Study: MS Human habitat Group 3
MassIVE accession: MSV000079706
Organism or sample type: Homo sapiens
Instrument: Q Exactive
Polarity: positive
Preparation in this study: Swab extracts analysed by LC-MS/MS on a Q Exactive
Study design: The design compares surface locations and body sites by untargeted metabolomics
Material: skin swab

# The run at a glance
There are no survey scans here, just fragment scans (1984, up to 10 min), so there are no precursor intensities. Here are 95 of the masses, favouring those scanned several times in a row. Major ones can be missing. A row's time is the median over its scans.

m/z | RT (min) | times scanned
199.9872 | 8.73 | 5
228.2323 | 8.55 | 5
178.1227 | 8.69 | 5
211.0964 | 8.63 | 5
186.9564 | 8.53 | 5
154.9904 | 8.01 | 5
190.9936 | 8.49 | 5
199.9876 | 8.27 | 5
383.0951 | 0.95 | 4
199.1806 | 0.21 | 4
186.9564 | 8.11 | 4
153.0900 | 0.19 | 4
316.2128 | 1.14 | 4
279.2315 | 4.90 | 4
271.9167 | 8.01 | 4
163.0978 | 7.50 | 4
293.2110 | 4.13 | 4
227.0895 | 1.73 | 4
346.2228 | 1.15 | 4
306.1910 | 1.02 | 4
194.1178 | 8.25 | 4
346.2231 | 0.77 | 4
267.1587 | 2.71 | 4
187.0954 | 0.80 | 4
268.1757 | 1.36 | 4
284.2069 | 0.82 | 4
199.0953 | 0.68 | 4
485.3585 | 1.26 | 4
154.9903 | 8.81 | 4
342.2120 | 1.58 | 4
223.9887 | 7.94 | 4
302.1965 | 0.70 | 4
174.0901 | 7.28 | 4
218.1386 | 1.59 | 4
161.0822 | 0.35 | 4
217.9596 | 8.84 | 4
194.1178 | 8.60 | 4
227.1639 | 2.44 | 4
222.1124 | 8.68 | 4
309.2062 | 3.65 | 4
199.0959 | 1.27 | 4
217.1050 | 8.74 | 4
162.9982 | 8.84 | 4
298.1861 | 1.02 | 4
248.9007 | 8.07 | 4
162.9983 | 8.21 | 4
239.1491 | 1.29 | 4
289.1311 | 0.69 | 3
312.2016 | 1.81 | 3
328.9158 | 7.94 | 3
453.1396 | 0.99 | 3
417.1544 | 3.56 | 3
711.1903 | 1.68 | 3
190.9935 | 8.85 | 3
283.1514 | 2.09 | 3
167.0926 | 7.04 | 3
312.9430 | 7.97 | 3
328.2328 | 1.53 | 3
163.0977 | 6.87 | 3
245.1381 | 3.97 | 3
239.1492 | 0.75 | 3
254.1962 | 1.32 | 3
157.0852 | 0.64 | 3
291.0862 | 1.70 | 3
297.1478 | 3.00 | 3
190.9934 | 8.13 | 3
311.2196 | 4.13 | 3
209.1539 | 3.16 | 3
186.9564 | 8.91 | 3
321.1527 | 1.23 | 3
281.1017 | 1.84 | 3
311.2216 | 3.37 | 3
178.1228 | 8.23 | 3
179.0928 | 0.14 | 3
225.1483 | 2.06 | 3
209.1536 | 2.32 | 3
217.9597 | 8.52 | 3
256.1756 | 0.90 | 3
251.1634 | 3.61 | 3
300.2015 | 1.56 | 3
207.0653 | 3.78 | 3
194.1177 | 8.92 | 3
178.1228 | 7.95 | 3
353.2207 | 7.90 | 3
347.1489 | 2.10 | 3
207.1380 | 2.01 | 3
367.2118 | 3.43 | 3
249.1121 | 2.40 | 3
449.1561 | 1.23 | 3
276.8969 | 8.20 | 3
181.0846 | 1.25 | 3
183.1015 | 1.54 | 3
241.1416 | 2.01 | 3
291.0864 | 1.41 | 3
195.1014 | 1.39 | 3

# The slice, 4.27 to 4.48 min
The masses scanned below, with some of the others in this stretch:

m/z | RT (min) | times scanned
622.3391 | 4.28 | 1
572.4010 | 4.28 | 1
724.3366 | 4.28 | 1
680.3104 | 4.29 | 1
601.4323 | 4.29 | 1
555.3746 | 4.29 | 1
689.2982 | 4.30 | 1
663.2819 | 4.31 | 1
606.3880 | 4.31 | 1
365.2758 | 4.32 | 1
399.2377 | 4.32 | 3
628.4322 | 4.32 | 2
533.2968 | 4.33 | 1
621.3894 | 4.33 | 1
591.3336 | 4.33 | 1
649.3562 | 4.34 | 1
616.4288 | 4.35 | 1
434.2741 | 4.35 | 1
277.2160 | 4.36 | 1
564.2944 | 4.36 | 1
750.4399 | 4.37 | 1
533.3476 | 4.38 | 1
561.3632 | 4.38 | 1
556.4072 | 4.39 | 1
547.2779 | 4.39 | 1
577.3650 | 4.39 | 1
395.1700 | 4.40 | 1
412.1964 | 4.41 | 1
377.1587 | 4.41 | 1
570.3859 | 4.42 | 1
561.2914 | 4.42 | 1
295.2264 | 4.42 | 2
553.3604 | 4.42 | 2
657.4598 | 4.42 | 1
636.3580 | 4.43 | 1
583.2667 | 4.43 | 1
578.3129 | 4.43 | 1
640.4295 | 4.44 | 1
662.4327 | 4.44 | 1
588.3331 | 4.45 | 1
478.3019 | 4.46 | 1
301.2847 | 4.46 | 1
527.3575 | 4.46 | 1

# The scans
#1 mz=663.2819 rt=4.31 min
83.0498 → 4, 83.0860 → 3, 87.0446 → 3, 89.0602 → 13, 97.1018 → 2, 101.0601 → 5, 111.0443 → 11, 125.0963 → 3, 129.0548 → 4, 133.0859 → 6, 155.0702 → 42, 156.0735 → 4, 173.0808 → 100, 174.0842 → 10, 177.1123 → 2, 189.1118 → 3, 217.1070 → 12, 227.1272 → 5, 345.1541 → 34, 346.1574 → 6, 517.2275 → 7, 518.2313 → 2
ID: Ion formula probably C30H47O16+. Another ion of the same compound would help confirm this. (p = 0.56).
Peak formulas, by exact mass:
517.2275 C24H37O12+
345.1541 C16H25O8+
227.1272 C12H19O4+
217.1070 C10H17O5+
173.0808 C8H13O4+
155.0702 C8H11O3+
111.0443 C6H7O2+
101.0601 C5H9O2+
89.0602 C4H9O2+
83.0498 C5H7O+

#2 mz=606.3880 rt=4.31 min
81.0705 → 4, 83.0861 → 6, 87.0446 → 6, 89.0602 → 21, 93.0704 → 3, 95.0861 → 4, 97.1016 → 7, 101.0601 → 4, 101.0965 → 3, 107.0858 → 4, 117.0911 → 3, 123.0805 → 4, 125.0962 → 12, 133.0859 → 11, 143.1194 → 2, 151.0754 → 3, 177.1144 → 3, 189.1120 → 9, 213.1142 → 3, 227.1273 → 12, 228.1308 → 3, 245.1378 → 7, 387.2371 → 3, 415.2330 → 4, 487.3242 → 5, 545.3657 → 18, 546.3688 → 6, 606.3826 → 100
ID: Small ions: 117.0911 C6H13O2+, 107.0858 C8H11+, 101.0965 C6H13O+, 101.0601 C5H9O2+, 97.1016 C7H13+, 95.0861 C7H11+, 93.0704 C7H9+, 89.0602 C4H9O2+, 87.0446 C4H7O2+, 83.0861 C6H11+, 81.0705 C6H9+. Commonly read as 89.0602 (polyethylene glycol unit), though other structures fit.

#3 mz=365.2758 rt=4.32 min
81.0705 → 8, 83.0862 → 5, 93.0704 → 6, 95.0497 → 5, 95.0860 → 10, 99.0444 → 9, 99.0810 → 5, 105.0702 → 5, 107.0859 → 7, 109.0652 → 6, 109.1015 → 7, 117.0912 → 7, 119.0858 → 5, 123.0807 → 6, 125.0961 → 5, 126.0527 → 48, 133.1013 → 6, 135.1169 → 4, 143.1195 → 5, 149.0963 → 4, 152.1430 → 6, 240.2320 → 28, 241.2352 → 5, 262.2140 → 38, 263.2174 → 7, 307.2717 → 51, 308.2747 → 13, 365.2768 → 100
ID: [M+Na]+ of C19H38N2O3; probably Lauramidopropyl betaine, CCCCCCCCCCCC(=O)NCCC[N+](C)(C)CC(=O)[O-] or a near isomer. (p = 0.81).
Peak formulas, by exact mass:
365.2768 C19H38N2NaO3+ precursor
307.2717 C17H36N2NaO+ (loss of C2H2O2)
262.2140 C15H29NNaO+
240.2320 C15H30NO+
152.1430 C10H18N+
149.0963 C10H13O+
135.1169 C10H15+
126.0527 C4H9NNaO2+
123.0807 C8H11O+
119.0858 C9H11+
117.0912 C6H13O2+
109.1015 C8H13+
109.0652 C7H9O+
107.0859 C8H11+
105.0702 C8H9+
99.0810 C6H11O+
99.0444 C5H7O2+
95.0860 C7H11+
95.0497 C6H7O+
93.0704 C7H9+
83.0862 C6H11+
81.0705 C6H9+

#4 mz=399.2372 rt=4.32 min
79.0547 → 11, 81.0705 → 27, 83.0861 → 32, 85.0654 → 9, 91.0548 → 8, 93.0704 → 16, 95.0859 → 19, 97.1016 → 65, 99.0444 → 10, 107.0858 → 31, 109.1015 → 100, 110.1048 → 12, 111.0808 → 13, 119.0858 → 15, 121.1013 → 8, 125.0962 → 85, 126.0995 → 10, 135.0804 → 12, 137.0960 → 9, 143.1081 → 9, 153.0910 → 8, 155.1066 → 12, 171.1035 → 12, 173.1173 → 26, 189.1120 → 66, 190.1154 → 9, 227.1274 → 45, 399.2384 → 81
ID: Ion C21H35O7+, likely [M+H]+ of C21H34O7; structure open. (p = 0.72).
Peak formulas, by exact mass:
399.2384 C21H35O7+ precursor
227.1274 C12H19O4+
189.1120 C9H17O4+
173.1173 C9H17O3+
155.1066 C9H15O2+
153.0910 C9H13O2+
137.0960 C9H13O+
135.0804 C9H11O+
121.1013 C9H13+
119.0858 C9H11+
111.0808 C7H11O+
109.1015 C8H13+
107.0858 C8H11+
99.0444 C5H7O2+
97.1016 C7H13+
95.0859 C7H11+
93.0704 C7H9+
91.0548 C7H7+
85.0654 C5H9O+
83.0861 C6H11+
81.0705 C6H9+
79.0547 C6H7+

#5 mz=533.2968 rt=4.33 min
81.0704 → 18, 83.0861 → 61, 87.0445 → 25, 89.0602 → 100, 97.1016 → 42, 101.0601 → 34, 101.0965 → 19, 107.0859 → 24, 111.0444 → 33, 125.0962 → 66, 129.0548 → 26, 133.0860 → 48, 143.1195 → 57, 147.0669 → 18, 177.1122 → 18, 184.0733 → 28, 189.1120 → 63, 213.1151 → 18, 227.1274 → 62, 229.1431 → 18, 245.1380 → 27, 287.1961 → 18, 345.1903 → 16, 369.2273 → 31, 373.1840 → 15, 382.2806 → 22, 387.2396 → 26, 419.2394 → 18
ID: Mass differences fit C6H10O4 to 387.2396. Tentative formulas, best first: C26H45O11+, score 0.86; C27H41N4O7+, score 0.08. Top candidate: [M+H]+ of C26H44O11. Under C26H45O11+: fragments: 387.2396 C20H35O7+, 373.1840 C18H29O8+, 369.2273 C20H33O6+, 345.1903 C17H29O7+, 245.1380 C12H21O5+, 229.1431 C12H21O4+, 227.1274 C12H19O4+, 189.1120 C9H17O4+, 177.1122 C8H17O4+, 129.0548 C6H9O3+, 111.0444 C6H7O2+, 107.0859 C8H11+, 101.0965 C6H13O+, 101.0601 C5H9O2+, 97.1016 C7H13+, 89.0602 C4H9O2+, 87.0445 C4H7O2+, 83.0861 C6H11+, 81.0704 C6H9+.

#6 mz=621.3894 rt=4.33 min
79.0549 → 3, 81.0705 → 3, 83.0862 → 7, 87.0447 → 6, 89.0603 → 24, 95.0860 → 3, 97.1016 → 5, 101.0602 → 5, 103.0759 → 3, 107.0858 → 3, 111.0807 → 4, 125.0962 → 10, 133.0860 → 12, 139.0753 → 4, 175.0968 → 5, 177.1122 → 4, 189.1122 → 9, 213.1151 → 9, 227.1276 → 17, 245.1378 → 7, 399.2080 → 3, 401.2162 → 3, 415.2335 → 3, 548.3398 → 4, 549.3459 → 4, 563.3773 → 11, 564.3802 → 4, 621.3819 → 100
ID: Small ions: 111.0807 C7H11O+, 107.0858 C8H11+, 103.0759 C5H11O2+, 101.0602 C5H9O2+, 97.1016 C7H13+, 95.0860 C7H11+, 89.0603 C4H9O2+, 87.0447 C4H7O2+, 83.0862 C6H11+, 81.0705 C6H9+, 79.0549 C6H7+. Commonly read as 89.0603 (polyethylene glycol unit), though other structures fit.

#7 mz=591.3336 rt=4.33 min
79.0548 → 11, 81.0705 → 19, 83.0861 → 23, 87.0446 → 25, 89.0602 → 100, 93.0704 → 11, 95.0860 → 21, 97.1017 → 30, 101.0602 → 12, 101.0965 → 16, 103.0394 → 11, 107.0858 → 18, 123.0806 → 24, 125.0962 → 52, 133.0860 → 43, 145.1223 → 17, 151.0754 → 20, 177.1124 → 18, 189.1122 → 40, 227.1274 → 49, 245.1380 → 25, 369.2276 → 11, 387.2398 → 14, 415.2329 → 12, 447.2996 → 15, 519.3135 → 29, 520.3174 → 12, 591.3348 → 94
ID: Small ions: 123.0806 C8H11O+, 107.0858 C8H11+, 103.0394 C4H7O3+, 101.0965 C6H13O+, 101.0602 C5H9O2+, 97.1017 C7H13+, 95.0860 C7H11+, 93.0704 C7H9+, 89.0602 C4H9O2+, 87.0446 C4H7O2+, 83.0861 C6H11+, 81.0705 C6H9+, 79.0548 C6H7+. Commonly read as 89.0602 (polyethylene glycol unit), though other structures fit.

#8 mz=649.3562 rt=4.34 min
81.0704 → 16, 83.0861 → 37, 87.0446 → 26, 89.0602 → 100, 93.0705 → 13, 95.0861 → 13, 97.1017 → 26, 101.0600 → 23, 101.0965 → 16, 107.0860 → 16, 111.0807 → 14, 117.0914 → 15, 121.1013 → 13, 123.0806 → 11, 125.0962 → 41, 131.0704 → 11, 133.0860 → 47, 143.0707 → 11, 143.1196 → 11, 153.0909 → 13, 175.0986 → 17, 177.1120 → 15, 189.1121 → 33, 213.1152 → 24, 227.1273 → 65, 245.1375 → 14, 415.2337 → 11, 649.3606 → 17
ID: Small ions: 143.0707 C7H11O3+, 131.0704 C6H11O3+, 123.0806 C8H11O+, 121.1013 C9H13+, 117.0914 C6H13O2+, 111.0807 C7H11O+, 107.0860 C8H11+, 101.0965 C6H13O+, 101.0600 C5H9O2+, 97.1017 C7H13+, 95.0861 C7H11+, 93.0705 C7H9+, 89.0602 C4H9O2+, 87.0446 C4H7O2+, 83.0861 C6H11+, 81.0704 C6H9+. Commonly read as 89.0602 (polyethylene glycol unit), though other structures fit.

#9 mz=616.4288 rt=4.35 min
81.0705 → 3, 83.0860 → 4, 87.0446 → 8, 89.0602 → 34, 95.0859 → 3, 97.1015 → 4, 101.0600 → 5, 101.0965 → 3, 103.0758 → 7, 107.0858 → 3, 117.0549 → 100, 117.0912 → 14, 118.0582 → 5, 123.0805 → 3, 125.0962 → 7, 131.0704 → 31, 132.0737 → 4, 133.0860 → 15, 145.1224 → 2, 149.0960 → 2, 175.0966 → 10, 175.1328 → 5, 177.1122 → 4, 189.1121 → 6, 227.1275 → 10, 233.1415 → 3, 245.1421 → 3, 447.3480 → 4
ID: Ion C29H62NO12+, likely [M+NH4]+ of C29H58O12; structure open. (p = 0.89).
Peak formulas, by exact mass:
227.1275 C12H19O4+
189.1121 C9H17O4+
175.1328 C9H19O3+
175.0966 C8H15O4+
131.0704 C6H11O3+
117.0912 C6H13O2+
117.0549 C5H9O3+
103.0758 C5H11O2+
101.0600 C5H9O2+
89.0602 C4H9O2+
87.0446 C4H7O2+
Structure candidates for C29H58O12 [M+NH4]+, most likely first:
CC(O)COC(C)COC(C)COC(C)COC(C)COC(C)COC(C)COC(C)COC(C)COCC(=O)O (in silico) 9%
CC(CO)OCC(C)OCC(C)OCC(C)OCC(C)OCC(C)OCC(C)OCC(C)OCC(C)OCC(=O)O (in silico) 4%
something else 87%

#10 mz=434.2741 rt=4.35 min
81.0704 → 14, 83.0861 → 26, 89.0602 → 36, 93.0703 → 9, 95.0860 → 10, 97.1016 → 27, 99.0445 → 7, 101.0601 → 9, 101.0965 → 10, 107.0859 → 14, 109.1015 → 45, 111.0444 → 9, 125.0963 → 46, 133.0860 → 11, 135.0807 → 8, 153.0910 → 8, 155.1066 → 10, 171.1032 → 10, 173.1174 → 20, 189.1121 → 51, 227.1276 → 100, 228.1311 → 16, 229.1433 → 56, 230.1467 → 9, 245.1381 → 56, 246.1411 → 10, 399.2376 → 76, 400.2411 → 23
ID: Ion C21H40NO8+, likely [M+NH4]+ of C21H36O8; structure open. (p = 0.98).
Peak formulas, by exact mass:
399.2376 C21H35O7+ (loss of H2O + NH3)
245.1381 C12H21O5+
229.1433 C12H21O4+
227.1276 C12H19O4+
189.1121 C9H17O4+
173.1174 C9H17O3+
155.1066 C9H15O2+
153.0910 C9H13O2+
135.0807 C9H11O+
111.0444 C6H7O2+
109.1015 C8H13+
107.0859 C8H11+
101.0965 C6H13O+
101.0601 C5H9O2+
99.0445 C5H7O2+
97.1016 C7H13+
95.0860 C7H11+
93.0703 C7H9+
89.0602 C4H9O2+
83.0861 C6H11+
81.0704 C6H9+

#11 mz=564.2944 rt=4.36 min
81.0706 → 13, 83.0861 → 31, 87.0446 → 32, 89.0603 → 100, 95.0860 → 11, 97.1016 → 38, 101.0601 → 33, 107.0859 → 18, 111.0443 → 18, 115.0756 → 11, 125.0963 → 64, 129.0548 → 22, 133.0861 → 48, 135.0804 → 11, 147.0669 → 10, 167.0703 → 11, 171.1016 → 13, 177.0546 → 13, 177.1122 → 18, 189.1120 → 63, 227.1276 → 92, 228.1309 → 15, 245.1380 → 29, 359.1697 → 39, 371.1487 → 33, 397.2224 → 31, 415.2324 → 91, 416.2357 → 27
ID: Small ions: 129.0548 C6H9O3+, 115.0756 C6H11O2+, 111.0443 C6H7O2+, 107.0859 C8H11+, 101.0601 C5H9O2+, 97.1016 C7H13+, 95.0860 C7H11+, 89.0603 C4H9O2+, 87.0446 C4H7O2+, 83.0861 C6H11+, 81.0706 C6H9+. Commonly read as 89.0603 (polyethylene glycol unit), though other structures fit.

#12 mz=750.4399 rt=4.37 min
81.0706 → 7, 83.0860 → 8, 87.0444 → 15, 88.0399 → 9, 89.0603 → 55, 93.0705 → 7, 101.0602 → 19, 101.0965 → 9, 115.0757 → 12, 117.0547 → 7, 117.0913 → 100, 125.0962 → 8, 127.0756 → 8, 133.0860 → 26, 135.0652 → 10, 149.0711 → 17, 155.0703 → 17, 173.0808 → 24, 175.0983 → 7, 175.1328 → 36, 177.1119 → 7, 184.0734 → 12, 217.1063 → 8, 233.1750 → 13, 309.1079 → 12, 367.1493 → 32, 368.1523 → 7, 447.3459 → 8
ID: Small ions: 127.0756 C7H11O2+, 117.0913 C6H13O2+, 117.0547 C5H9O3+, 115.0757 C6H11O2+, 101.0965 C6H13O+, 101.0602 C5H9O2+, 93.0705 C7H9+, 89.0603 C4H9O2+, 88.0399 C3H6NO2+, 87.0444 C4H7O2+, 83.0860 C6H11+, 81.0706 C6H9+. Commonly read as 89.0603 (polyethylene glycol unit), though other structures fit.

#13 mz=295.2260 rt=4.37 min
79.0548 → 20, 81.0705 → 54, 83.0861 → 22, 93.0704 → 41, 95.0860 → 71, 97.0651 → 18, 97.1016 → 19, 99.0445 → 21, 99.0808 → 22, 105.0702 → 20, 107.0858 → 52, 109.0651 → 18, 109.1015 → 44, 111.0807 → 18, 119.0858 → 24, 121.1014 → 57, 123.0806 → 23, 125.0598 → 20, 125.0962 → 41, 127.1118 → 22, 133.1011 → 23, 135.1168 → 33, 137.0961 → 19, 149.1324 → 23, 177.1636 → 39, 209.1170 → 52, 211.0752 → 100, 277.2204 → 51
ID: Ion C18H31O3+, likely [M+H]+ of C18H30O3; structure open. (p = 0.97).
Peak formulas, by exact mass:
209.1170 C12H17O3+ (loss of C6H14)
177.1636 C13H21+
149.1324 C11H17+
137.0961 C9H13O+
135.1168 C10H15+
127.1118 C8H15O+
125.0598 C7H9O2+
123.0806 C8H11O+
121.1014 C9H13+
119.0858 C9H11+
111.0807 C7H11O+
109.1015 C8H13+
109.0651 C7H9O+
107.0858 C8H11+
105.0702 C8H9+
99.0808 C6H11O+
99.0445 C5H7O2+
97.1016 C7H13+
97.0651 C6H9O+
95.0860 C7H11+
93.0704 C7H9+
83.0861 C6H11+
81.0705 C6H9+
79.0548 C6H7+

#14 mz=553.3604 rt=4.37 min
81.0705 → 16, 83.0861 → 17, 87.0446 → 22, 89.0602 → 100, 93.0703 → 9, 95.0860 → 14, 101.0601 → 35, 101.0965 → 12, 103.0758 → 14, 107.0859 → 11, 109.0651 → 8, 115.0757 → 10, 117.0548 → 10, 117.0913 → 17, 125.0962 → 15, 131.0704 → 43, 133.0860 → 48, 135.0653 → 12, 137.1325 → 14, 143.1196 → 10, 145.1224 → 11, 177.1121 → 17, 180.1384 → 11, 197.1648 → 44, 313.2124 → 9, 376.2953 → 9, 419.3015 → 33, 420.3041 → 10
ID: Ion formula probably C26H54N2O8P+. Another ion of the same compound would help confirm this. (p = 0.52).
Peak formulas, by exact mass:
197.1648 C11H21N2O+
180.1384 C11H18NO+
177.1121 C8H17O4+
145.1224 C8H17O2+
137.1325 C10H17+
135.0653 C5H11O4+
131.0704 C6H11O3+
117.0913 C6H13O2+
117.0548 C5H9O3+
115.0757 C6H11O2+
109.0651 C7H9O+
107.0859 C8H11+
103.0758 C5H11O2+
101.0965 C6H13O+
101.0601 C5H9O2+
95.0860 C7H11+
93.0703 C7H9+
89.0602 C4H9O2+
87.0446 C4H7O2+
83.0861 C6H11+
81.0705 C6H9+

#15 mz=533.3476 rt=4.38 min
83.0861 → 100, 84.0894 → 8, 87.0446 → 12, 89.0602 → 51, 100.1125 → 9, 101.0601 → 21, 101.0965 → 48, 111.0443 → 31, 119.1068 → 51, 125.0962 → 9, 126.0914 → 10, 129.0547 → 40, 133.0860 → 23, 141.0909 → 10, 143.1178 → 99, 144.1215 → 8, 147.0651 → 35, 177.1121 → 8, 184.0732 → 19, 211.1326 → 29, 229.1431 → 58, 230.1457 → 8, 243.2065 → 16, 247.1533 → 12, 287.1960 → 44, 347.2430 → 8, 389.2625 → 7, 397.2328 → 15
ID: Small ions: 119.1068 C6H15O2+, 111.0443 C6H7O2+, 101.0965 C6H13O+, 101.0601 C5H9O2+, 100.1125 C6H14N+, 89.0602 C4H9O2+, 87.0446 C4H7O2+, 83.0861 C6H11+. Commonly read as 89.0602 (polyethylene glycol unit), though other structures fit.

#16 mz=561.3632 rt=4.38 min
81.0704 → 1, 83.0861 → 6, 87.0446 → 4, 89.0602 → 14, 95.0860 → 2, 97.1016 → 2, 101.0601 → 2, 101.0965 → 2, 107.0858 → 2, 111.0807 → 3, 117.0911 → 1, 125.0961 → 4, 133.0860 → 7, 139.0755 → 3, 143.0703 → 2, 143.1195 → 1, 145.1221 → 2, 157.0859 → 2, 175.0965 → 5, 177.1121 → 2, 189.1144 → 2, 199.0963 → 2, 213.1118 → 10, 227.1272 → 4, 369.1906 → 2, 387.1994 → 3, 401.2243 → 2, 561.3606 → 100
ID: Ion C27H54NaO10+, likely [M+Na]+ of C27H54O10; structure open. Another ion of the same compound would help confirm this. (p = 0.78).
Peak formulas, by exact mass:
561.3606 C27H54NaO10+ precursor
387.1994 C17H32NaO8+
227.1272 C12H19O4+
213.1118 C11H17O4+
199.0963 C10H15O4+
177.1121 C8H17O4+
175.0965 C8H15O4+
157.0859 C8H13O3+
145.1221 C8H17O2+
143.0703 C7H11O3+
139.0755 C8H11O2+
117.0911 C6H13O2+
111.0807 C7H11O+
107.0858 C8H11+
101.0965 C6H13O+
101.0601 C5H9O2+
97.1016 C7H13+
95.0860 C7H11+
89.0602 C4H9O2+
87.0446 C4H7O2+
83.0861 C6H11+
81.0704 C6H9+

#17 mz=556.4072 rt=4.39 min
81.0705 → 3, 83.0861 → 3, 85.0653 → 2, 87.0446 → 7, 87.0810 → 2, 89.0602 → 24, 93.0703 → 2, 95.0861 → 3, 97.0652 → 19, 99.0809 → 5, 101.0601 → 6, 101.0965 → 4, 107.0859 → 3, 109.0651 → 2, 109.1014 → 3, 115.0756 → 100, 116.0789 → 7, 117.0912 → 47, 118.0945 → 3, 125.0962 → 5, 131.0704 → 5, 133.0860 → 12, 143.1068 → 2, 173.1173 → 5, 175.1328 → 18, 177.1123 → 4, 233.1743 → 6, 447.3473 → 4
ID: Elutes with scan 16, and the two masses fit one molecule, C27H54O10, as [M+Na]+ there and [M+NH4]+ here. So this ion is probably C27H58NO10+.
Peak formulas, by exact mass:
233.1743 C12H25O4+
177.1123 C8H17O4+
175.1328 C9H19O3+
173.1173 C9H17O3+
131.0704 C6H11O3+
117.0912 C6H13O2+
115.0756 C6H11O2+
101.0965 C6H13O+
101.0601 C5H9O2+
99.0809 C6H11O+
97.0652 C6H9O+
89.0602 C4H9O2+
87.0446 C4H7O2+

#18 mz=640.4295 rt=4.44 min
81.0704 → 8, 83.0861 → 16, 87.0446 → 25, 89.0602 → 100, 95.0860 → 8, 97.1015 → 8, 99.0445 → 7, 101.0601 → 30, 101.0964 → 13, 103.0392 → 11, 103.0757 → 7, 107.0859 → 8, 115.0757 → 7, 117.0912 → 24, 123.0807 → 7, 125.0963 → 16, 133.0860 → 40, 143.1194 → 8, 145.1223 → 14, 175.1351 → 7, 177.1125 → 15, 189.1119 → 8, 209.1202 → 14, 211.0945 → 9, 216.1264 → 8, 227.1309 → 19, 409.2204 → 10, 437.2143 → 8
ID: Small ions: 123.0807 C8H11O+, 117.0912 C6H13O2+, 115.0757 C6H11O2+, 107.0859 C8H11+, 103.0757 C5H11O2+, 103.0392 C4H7O3+, 101.0964 C6H13O+, 101.0601 C5H9O2+, 99.0445 C5H7O2+, 97.1015 C7H13+, 95.0860 C7H11+, 89.0602 C4H9O2+, 87.0446 C4H7O2+, 83.0861 C6H11+, 81.0704 C6H9+. Commonly read as 89.0602 (polyethylene glycol unit), though other structures fit.

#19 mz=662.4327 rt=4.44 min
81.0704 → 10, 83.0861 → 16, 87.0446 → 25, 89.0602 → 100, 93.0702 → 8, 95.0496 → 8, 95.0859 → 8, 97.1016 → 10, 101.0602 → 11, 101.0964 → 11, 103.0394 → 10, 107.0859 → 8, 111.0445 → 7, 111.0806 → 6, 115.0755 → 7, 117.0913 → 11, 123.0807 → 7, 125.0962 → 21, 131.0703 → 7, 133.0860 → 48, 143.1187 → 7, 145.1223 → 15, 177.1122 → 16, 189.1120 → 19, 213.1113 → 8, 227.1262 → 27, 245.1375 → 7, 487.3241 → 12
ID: Ion formula probably C30H64NO14+. (p = 0.58).
Peak formulas, by exact mass:
245.1375 C12H21O5+
213.1113 C11H17O4+
189.1120 C9H17O4+
177.1122 C8H17O4+
145.1223 C8H17O2+
131.0703 C6H11O3+
123.0807 C8H11O+
117.0913 C6H13O2+
115.0755 C6H11O2+
111.0806 C7H11O+
111.0445 C6H7O2+
107.0859 C8H11+
103.0394 C4H7O3+
101.0964 C6H13O+
101.0602 C5H9O2+
97.1016 C7H13+
95.0859 C7H11+
95.0496 C6H7O+
93.0702 C7H9+
89.0602 C4H9O2+
87.0446 C4H7O2+
83.0861 C6H11+
81.0704 C6H9+

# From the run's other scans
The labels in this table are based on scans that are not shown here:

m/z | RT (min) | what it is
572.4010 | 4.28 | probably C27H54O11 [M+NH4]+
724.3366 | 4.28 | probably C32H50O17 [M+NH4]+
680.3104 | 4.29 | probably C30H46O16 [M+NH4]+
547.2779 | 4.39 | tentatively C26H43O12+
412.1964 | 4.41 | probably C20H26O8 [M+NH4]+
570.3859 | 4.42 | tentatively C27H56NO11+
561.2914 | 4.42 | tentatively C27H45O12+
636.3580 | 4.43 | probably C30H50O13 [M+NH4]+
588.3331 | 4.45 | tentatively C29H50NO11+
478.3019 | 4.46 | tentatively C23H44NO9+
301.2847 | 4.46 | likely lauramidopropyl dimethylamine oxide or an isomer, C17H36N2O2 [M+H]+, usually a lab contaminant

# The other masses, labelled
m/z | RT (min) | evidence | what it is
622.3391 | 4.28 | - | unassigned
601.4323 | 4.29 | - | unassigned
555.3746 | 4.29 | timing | probably [M+H]+ of the molecule that gives 572.4010 (C27H54O11)
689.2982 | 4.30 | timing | probably [M+H-H2O]+ of the molecule that gives 724.3366 (C32H50O17)
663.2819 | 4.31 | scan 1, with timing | probably [M+H]+ of the molecule that gives 680.3104 (C30H46O16)
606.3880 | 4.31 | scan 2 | unassigned
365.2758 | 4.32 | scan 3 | likely Lauramidopropyl betaine or an isomer, C19H38N2O3 [M+Na]+, usually a lab contaminant
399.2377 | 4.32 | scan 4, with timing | probably [M+H-H2O]+ of the molecule that gives 434.2741 (C21H36O8)
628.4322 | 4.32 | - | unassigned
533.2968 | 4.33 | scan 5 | unassigned
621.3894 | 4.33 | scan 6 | unassigned
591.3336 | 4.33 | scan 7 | unassigned
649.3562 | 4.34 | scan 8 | unassigned
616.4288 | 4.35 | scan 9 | probably C29H58O12 [M+NH4]+
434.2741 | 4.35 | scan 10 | probably C21H36O8 [M+NH4]+
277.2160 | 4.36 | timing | probably [M+H-H2O]+ of the molecule that gives 295.2264 (C18H30O3)
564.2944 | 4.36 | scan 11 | unassigned
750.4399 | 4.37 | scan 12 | unassigned
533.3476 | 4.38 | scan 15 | unassigned
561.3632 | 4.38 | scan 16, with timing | probably [M+Na]+ of the molecule that gives 556.4072 (C27H54O10)
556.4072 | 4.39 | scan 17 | probably C27H54O10 [M+NH4]+
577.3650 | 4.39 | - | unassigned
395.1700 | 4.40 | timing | probably [M+H]+ of the molecule that gives 412.1964 (C20H26O8)
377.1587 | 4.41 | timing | probably [M+H-H2O]+ of the molecule that gives 412.1964 (C20H26O8)
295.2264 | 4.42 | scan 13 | probably C18H30O3 [M+H]+
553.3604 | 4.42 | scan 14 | tentatively C26H54N2O8P+
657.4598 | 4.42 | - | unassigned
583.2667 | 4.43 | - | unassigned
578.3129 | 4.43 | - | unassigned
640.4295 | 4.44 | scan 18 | unassigned
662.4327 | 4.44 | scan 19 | tentatively C30H64NO14+
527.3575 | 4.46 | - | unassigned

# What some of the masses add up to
- At 4.28 min, 2 masses probably come from one molecule, C27H54O11: 572.4010 [M+NH4]+ and 555.3746 [M+H]+.
- At 4.28 min, 2 masses probably come from one molecule, C32H50O17: 724.3366 [M+NH4]+ and 689.2982 [M+H-H2O]+.
- At 4.29 min, 2 masses probably come from one molecule, C30H46O16: 680.3104 [M+NH4]+ and 663.2819 [M+H]+.
- At 4.35 min, 2 masses probably come from one molecule, C21H36O8: 434.2741 [M+NH4]+ and 399.2377 [M+H-H2O]+.
- At 4.39 min, 2 masses probably come from one molecule, C27H54O10: 556.4072 [M+NH4]+ and 561.3632 [M+Na]+.
- At 4.41 min, 3 masses probably come from one molecule, C20H26O8: 412.1964 [M+NH4]+, 395.1700 [M+H]+ and 377.1587 [M+H-H2O]+.
- At 4.42 min, 2 masses probably come from one molecule, C18H30O3: 295.2264 [M+H]+ and 277.2160 [M+H-H2O]+.